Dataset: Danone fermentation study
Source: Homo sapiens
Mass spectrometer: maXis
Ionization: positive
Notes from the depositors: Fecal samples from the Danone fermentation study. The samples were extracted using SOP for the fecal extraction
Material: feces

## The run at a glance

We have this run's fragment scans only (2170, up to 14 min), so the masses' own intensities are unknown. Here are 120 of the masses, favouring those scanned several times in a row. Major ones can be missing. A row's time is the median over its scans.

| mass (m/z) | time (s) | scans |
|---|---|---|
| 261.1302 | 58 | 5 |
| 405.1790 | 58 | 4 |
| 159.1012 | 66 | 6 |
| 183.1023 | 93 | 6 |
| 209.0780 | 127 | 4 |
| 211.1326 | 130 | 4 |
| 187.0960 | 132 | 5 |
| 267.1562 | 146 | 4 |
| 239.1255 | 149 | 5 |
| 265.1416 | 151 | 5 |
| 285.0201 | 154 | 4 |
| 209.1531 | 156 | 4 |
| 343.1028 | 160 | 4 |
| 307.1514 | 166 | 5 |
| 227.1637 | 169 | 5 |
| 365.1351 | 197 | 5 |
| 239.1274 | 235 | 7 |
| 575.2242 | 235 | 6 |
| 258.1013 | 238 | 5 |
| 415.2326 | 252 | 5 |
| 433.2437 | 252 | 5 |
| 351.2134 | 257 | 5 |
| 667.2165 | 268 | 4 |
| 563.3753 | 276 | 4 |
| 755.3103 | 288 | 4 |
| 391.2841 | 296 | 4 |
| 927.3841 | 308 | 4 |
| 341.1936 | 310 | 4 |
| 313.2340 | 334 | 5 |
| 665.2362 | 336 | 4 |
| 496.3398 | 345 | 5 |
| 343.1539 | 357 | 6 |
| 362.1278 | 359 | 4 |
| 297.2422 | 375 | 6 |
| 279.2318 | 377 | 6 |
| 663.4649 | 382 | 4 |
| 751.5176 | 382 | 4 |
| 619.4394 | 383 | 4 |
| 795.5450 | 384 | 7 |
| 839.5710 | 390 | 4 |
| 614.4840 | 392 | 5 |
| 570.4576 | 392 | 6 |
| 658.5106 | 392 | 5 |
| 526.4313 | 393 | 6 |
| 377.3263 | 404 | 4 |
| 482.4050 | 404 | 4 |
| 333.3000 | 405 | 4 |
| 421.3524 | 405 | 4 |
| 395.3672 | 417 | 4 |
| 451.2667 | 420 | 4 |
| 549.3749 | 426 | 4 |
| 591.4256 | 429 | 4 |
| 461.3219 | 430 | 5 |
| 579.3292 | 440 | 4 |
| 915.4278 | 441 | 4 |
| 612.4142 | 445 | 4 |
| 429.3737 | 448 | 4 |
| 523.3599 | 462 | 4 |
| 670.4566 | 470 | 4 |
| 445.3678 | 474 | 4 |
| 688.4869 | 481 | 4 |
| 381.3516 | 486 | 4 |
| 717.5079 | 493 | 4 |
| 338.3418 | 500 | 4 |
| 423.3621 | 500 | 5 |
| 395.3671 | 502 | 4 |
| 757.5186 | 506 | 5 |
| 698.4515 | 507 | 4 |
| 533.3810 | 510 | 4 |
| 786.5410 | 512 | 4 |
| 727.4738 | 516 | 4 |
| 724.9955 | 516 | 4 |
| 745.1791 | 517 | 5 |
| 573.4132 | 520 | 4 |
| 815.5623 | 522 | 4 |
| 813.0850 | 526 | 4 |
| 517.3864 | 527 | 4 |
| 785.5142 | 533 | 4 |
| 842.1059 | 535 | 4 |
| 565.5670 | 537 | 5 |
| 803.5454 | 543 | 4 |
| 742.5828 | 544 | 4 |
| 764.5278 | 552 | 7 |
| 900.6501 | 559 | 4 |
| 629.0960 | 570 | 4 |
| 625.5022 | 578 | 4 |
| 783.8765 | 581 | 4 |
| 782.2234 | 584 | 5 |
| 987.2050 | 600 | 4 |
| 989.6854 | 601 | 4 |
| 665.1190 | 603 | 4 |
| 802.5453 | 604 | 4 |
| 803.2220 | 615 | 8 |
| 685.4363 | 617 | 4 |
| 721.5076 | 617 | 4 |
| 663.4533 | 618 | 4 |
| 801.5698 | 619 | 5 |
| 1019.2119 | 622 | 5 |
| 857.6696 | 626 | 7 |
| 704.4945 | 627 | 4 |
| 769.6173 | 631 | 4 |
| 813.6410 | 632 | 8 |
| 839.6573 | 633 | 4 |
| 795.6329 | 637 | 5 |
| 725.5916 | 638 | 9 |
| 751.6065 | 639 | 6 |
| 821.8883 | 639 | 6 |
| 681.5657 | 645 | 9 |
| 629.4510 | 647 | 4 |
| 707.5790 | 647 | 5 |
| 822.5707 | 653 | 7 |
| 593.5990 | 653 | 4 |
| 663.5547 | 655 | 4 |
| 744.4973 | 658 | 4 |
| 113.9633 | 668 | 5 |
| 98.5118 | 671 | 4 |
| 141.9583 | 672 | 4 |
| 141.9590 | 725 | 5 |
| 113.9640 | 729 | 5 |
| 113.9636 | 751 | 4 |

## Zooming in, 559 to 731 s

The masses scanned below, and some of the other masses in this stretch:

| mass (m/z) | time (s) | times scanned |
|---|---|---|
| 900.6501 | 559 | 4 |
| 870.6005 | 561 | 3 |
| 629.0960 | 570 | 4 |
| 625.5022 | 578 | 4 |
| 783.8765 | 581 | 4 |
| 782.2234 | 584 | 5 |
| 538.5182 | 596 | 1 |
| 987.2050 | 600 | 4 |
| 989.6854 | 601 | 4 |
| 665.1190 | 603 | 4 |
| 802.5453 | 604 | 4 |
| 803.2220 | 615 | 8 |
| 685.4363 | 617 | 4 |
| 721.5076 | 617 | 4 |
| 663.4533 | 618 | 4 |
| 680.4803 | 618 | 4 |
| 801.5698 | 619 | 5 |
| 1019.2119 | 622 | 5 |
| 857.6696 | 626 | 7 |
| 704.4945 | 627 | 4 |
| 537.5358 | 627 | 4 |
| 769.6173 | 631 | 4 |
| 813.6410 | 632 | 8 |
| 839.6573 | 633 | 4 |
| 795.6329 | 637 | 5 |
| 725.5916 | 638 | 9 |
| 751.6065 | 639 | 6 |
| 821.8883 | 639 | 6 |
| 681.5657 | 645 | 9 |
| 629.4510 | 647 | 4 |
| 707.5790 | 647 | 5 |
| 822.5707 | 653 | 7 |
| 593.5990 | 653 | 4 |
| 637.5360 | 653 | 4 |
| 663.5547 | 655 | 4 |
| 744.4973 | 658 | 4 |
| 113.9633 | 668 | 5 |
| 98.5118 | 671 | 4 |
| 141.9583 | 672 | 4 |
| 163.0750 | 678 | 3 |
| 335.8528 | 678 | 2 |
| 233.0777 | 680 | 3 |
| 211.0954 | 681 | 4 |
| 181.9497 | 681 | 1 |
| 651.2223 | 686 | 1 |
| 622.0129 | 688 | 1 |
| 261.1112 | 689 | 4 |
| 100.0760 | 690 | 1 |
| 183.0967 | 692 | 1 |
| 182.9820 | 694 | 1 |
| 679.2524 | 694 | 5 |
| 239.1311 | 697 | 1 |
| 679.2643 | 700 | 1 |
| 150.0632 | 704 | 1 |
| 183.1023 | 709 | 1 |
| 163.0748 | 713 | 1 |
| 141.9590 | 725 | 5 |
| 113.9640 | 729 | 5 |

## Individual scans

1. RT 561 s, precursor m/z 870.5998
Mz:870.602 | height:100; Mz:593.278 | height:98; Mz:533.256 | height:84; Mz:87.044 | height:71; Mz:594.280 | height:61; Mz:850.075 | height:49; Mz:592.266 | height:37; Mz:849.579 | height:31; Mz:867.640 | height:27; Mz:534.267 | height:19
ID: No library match. No confident formula. Low-mass fragments fit 87.044 C4H7O2+.

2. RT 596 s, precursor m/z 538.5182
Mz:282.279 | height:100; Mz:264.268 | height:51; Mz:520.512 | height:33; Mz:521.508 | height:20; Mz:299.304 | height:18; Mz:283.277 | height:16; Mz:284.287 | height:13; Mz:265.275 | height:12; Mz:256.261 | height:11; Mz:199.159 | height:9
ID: The fragments point to ceramide: Cer 18:1;O2/16:0, C34H67NO3, [M+H]+.
Peaks: 264.268 C18H34N+ | 282.279 C18H36NO+

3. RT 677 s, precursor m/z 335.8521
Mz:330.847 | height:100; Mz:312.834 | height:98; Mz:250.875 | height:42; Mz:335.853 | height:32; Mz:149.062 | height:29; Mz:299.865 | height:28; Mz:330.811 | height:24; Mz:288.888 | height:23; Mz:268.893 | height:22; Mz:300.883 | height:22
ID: Reads as inorganic or metal-containing ion. (p = 0.65)

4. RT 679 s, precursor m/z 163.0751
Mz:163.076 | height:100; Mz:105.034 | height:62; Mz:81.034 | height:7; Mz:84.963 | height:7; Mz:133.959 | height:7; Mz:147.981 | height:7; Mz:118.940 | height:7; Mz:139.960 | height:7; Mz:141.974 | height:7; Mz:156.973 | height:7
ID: C10H11O2+; most likely C10H10O2 as [M+H]+. No structure assigned. (p = 0.79).
Peaks: 81.034 C5H5O+ (loss of C5H6O) | 105.034 C7H5O+ (loss of C3H6O) | 163.076 C10H11O2+ precursor
Structure candidates for C10H10O2 [M+H]+, most likely first: Benzoylacetone, CC(=O)CC(=O)c1ccccc1, p=0.21 | Allyl benzoate, C=CCOC(=O)c1ccccc1, p=0.10 | 1-(7-methoxycyclohepta-1,3,4,6-tetraen-1-yl)ethanone, COC1=CC=C=CC=C1C(C)=O, p=0.05 | other, p=0.64

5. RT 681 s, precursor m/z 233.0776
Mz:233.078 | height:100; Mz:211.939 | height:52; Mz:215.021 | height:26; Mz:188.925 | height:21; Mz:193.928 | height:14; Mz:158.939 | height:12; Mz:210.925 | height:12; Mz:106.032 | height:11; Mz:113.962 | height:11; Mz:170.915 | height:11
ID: Tentative composition C11H14NaO4+. This ion alone may not settle the call. Much of the strong signal is not assigned to this ion.

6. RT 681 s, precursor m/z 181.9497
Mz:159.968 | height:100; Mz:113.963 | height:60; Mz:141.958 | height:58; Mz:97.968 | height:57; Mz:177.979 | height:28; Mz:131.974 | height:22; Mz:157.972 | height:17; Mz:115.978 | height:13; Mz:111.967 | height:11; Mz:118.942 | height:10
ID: Reads as inorganic or metal-containing ion. (p = 0.80)

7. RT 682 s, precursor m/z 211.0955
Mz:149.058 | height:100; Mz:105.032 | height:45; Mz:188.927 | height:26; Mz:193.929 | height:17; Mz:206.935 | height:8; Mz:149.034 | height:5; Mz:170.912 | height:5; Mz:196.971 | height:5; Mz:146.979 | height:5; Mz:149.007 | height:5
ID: Ion formula C11H15O4+; adduct and structure open. A better scan would help confirm this.

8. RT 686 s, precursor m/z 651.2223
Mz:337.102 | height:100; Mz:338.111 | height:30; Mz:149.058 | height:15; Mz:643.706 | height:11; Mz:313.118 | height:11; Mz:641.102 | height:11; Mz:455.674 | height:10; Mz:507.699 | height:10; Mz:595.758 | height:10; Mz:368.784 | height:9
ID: Ion formula C36H36NaO10+; adduct and structure open. A better scan would help confirm this. (p = 0.96).
Peaks: 149.058 C7H10NaO2+ | 313.118 C20H18NaO2+ | 338.111 C18H19NaO5+•

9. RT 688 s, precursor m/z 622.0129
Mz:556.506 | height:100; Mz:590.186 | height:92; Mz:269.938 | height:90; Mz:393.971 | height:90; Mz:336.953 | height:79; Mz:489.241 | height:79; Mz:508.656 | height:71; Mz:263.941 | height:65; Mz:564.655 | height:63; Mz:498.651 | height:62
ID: Reads as inorganic or metal-containing ion. (p = 0.65)

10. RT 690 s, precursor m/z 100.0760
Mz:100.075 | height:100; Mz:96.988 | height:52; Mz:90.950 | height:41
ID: Tentative composition C5H10NO+. A better scan would help confirm this.

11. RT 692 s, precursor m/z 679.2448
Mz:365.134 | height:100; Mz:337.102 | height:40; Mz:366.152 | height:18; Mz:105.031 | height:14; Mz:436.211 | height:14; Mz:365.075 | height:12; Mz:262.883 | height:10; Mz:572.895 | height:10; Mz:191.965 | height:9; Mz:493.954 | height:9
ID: C35H35N8O5S+; most likely C35H34N8O5S as [M+H]+. No structure assigned. (p = 0.80).
Peaks: 105.031 C5H3N3+•
Structure candidates for C35H34N8O5S [M+H]+, most likely first: [C-]#[N+]C(=Cc1cc2c(s1)-c1ccc(N(C)CCOC(=O)NCc3ccc(COc4nc(N)nc5nc[nH]c45)cc3)cc1C2(C)C)C(=O)OC, p=0.20 | COC(=O)C(C#N)=Cc1cc2c(s1)-c1ccc(N(C)CCOC(=O)NCc3ccc(COc4nc(N)nc5nc[nH]c45)cc3)cc1C2(C)C, p=0.11 | other, p=0.69

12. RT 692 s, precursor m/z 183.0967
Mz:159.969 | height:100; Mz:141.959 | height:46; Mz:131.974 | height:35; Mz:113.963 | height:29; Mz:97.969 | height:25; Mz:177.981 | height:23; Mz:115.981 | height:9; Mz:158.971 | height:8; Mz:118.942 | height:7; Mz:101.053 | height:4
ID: Reads as inorganic or metal-containing ion. (p = 0.80)

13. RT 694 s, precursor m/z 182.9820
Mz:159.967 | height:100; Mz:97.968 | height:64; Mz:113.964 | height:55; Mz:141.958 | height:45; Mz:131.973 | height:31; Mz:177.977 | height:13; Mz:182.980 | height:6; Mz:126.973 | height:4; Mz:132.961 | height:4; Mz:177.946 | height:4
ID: Reads as inorganic or metal-containing ion. (p = 0.80)

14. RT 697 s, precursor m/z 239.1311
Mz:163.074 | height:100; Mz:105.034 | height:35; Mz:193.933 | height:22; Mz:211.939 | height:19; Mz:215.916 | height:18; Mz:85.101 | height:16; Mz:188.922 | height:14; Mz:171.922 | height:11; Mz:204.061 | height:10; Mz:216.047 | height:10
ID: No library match. No confident formula. Low-mass fragments fit 85.101 C6H13+.

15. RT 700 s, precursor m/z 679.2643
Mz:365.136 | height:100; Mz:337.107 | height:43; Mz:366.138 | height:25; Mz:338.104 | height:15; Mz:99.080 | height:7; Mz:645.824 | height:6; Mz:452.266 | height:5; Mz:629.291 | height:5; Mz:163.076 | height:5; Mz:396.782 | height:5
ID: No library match. Ranked ion formulas (unconfirmed): C39H39N2O9+ 0.10.

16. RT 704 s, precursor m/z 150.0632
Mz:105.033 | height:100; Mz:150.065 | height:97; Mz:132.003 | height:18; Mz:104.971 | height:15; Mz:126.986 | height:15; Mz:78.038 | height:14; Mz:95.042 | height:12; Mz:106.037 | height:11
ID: Ion formula C9H9O2+; adduct and structure open. The selected precursor is its M+1 isotope peak. (p = 0.94)

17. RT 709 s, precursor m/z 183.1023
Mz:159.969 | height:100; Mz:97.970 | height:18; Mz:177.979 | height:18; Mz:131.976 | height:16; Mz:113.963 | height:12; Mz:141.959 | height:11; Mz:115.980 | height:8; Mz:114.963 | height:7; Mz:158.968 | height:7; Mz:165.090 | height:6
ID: Reads as inorganic or metal-containing ion. (p = 0.80)

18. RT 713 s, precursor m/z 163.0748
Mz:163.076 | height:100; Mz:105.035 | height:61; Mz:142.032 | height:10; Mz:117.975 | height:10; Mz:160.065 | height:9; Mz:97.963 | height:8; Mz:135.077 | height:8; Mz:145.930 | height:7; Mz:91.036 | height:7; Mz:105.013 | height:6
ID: Ion formula C10H11O2+; adduct and structure open. A better scan would help confirm this.

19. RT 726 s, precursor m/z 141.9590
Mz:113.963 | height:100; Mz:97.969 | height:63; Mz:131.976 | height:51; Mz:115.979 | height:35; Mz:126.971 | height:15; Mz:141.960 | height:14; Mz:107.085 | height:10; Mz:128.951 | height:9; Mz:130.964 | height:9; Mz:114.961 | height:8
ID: Reads as inorganic or metal-containing ion. (p = 0.80)

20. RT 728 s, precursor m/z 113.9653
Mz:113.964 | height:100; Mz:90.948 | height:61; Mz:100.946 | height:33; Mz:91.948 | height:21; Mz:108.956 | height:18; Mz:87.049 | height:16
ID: Reads as inorganic or metal-containing ion. (p = 0.80)

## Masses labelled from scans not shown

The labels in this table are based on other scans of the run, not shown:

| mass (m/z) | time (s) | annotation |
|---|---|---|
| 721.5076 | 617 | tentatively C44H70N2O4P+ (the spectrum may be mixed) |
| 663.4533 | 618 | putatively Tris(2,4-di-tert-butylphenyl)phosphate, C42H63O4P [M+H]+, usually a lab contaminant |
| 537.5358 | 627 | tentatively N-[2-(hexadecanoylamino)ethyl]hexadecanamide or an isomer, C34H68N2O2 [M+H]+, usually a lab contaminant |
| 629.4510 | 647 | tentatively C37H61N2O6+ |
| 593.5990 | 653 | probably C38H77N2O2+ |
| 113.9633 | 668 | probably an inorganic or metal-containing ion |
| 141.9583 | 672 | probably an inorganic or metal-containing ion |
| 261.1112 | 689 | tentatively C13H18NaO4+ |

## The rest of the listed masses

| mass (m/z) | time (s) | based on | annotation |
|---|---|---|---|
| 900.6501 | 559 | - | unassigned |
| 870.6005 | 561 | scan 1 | unassigned |
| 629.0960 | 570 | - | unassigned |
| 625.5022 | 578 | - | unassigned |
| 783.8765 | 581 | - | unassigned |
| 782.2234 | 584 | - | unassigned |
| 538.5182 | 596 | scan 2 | Cer 18:1;O2/16:0, C34H67NO3 [M+H]+ |
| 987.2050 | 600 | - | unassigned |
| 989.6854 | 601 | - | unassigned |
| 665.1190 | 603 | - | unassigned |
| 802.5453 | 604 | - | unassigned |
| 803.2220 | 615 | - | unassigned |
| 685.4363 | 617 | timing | probably [M+Na]+ of the molecule that gives 663.4533 (putatively Tris(2,4-di-tert-butylphenyl)phosphate), usually a lab contaminant |
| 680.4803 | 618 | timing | probably [M+NH4]+ of the molecule that gives 663.4533 (putatively Tris(2,4-di-tert-butylphenyl)phosphate), usually a lab contaminant |
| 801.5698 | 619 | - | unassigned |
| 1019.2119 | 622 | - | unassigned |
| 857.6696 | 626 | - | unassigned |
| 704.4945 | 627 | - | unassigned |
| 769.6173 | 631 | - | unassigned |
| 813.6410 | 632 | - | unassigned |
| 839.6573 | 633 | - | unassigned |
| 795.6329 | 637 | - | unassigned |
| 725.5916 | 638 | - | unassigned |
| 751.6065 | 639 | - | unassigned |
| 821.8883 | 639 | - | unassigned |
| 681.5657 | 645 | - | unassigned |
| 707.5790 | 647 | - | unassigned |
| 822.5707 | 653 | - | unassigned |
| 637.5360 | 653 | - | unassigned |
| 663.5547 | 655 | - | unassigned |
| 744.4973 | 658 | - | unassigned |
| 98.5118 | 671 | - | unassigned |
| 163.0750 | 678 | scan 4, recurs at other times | probably C10H10O2 [M+H]+ (perhaps background, or a peak's tail) |
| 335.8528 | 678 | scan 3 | probably an inorganic or metal-containing ion |
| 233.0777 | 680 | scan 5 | tentatively C11H14NaO4+ (the spectrum may be mixed) |
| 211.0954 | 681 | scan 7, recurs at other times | probably C11H15O4+ (perhaps background, or a peak's tail) |
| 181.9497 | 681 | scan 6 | probably an inorganic or metal-containing ion |
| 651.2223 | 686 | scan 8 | probably C36H36NaO10+ |
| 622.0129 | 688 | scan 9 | probably an inorganic or metal-containing ion |
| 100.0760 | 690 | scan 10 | tentatively C5H10NO+ |
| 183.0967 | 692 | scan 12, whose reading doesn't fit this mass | unassigned |
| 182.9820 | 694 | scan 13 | probably an inorganic or metal-containing ion |
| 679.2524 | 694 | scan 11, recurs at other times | probably C35H34N8O5S [M+H]+ (perhaps background, or a peak's tail) |
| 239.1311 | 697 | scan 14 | unassigned |
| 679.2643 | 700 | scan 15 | unassigned |
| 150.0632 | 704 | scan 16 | perhaps an isotope peak of C9H9O2+ |
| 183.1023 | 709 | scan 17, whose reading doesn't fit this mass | unassigned |
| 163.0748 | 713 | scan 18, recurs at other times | probably C10H11O2+ (perhaps background, or a peak's tail) |
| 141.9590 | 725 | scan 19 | probably an inorganic or metal-containing ion |
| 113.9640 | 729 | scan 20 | probably an inorganic or metal-containing ion |

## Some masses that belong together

- At 618 s, 3 masses probably come from one molecule, putatively Tris(2,4-di-tert-butylphenyl)phosphate (C42H63O4P), usually a lab contaminant: 663.4533 [M+H]+, 685.4363 [M+Na]+ and 680.4803 [M+NH4]+.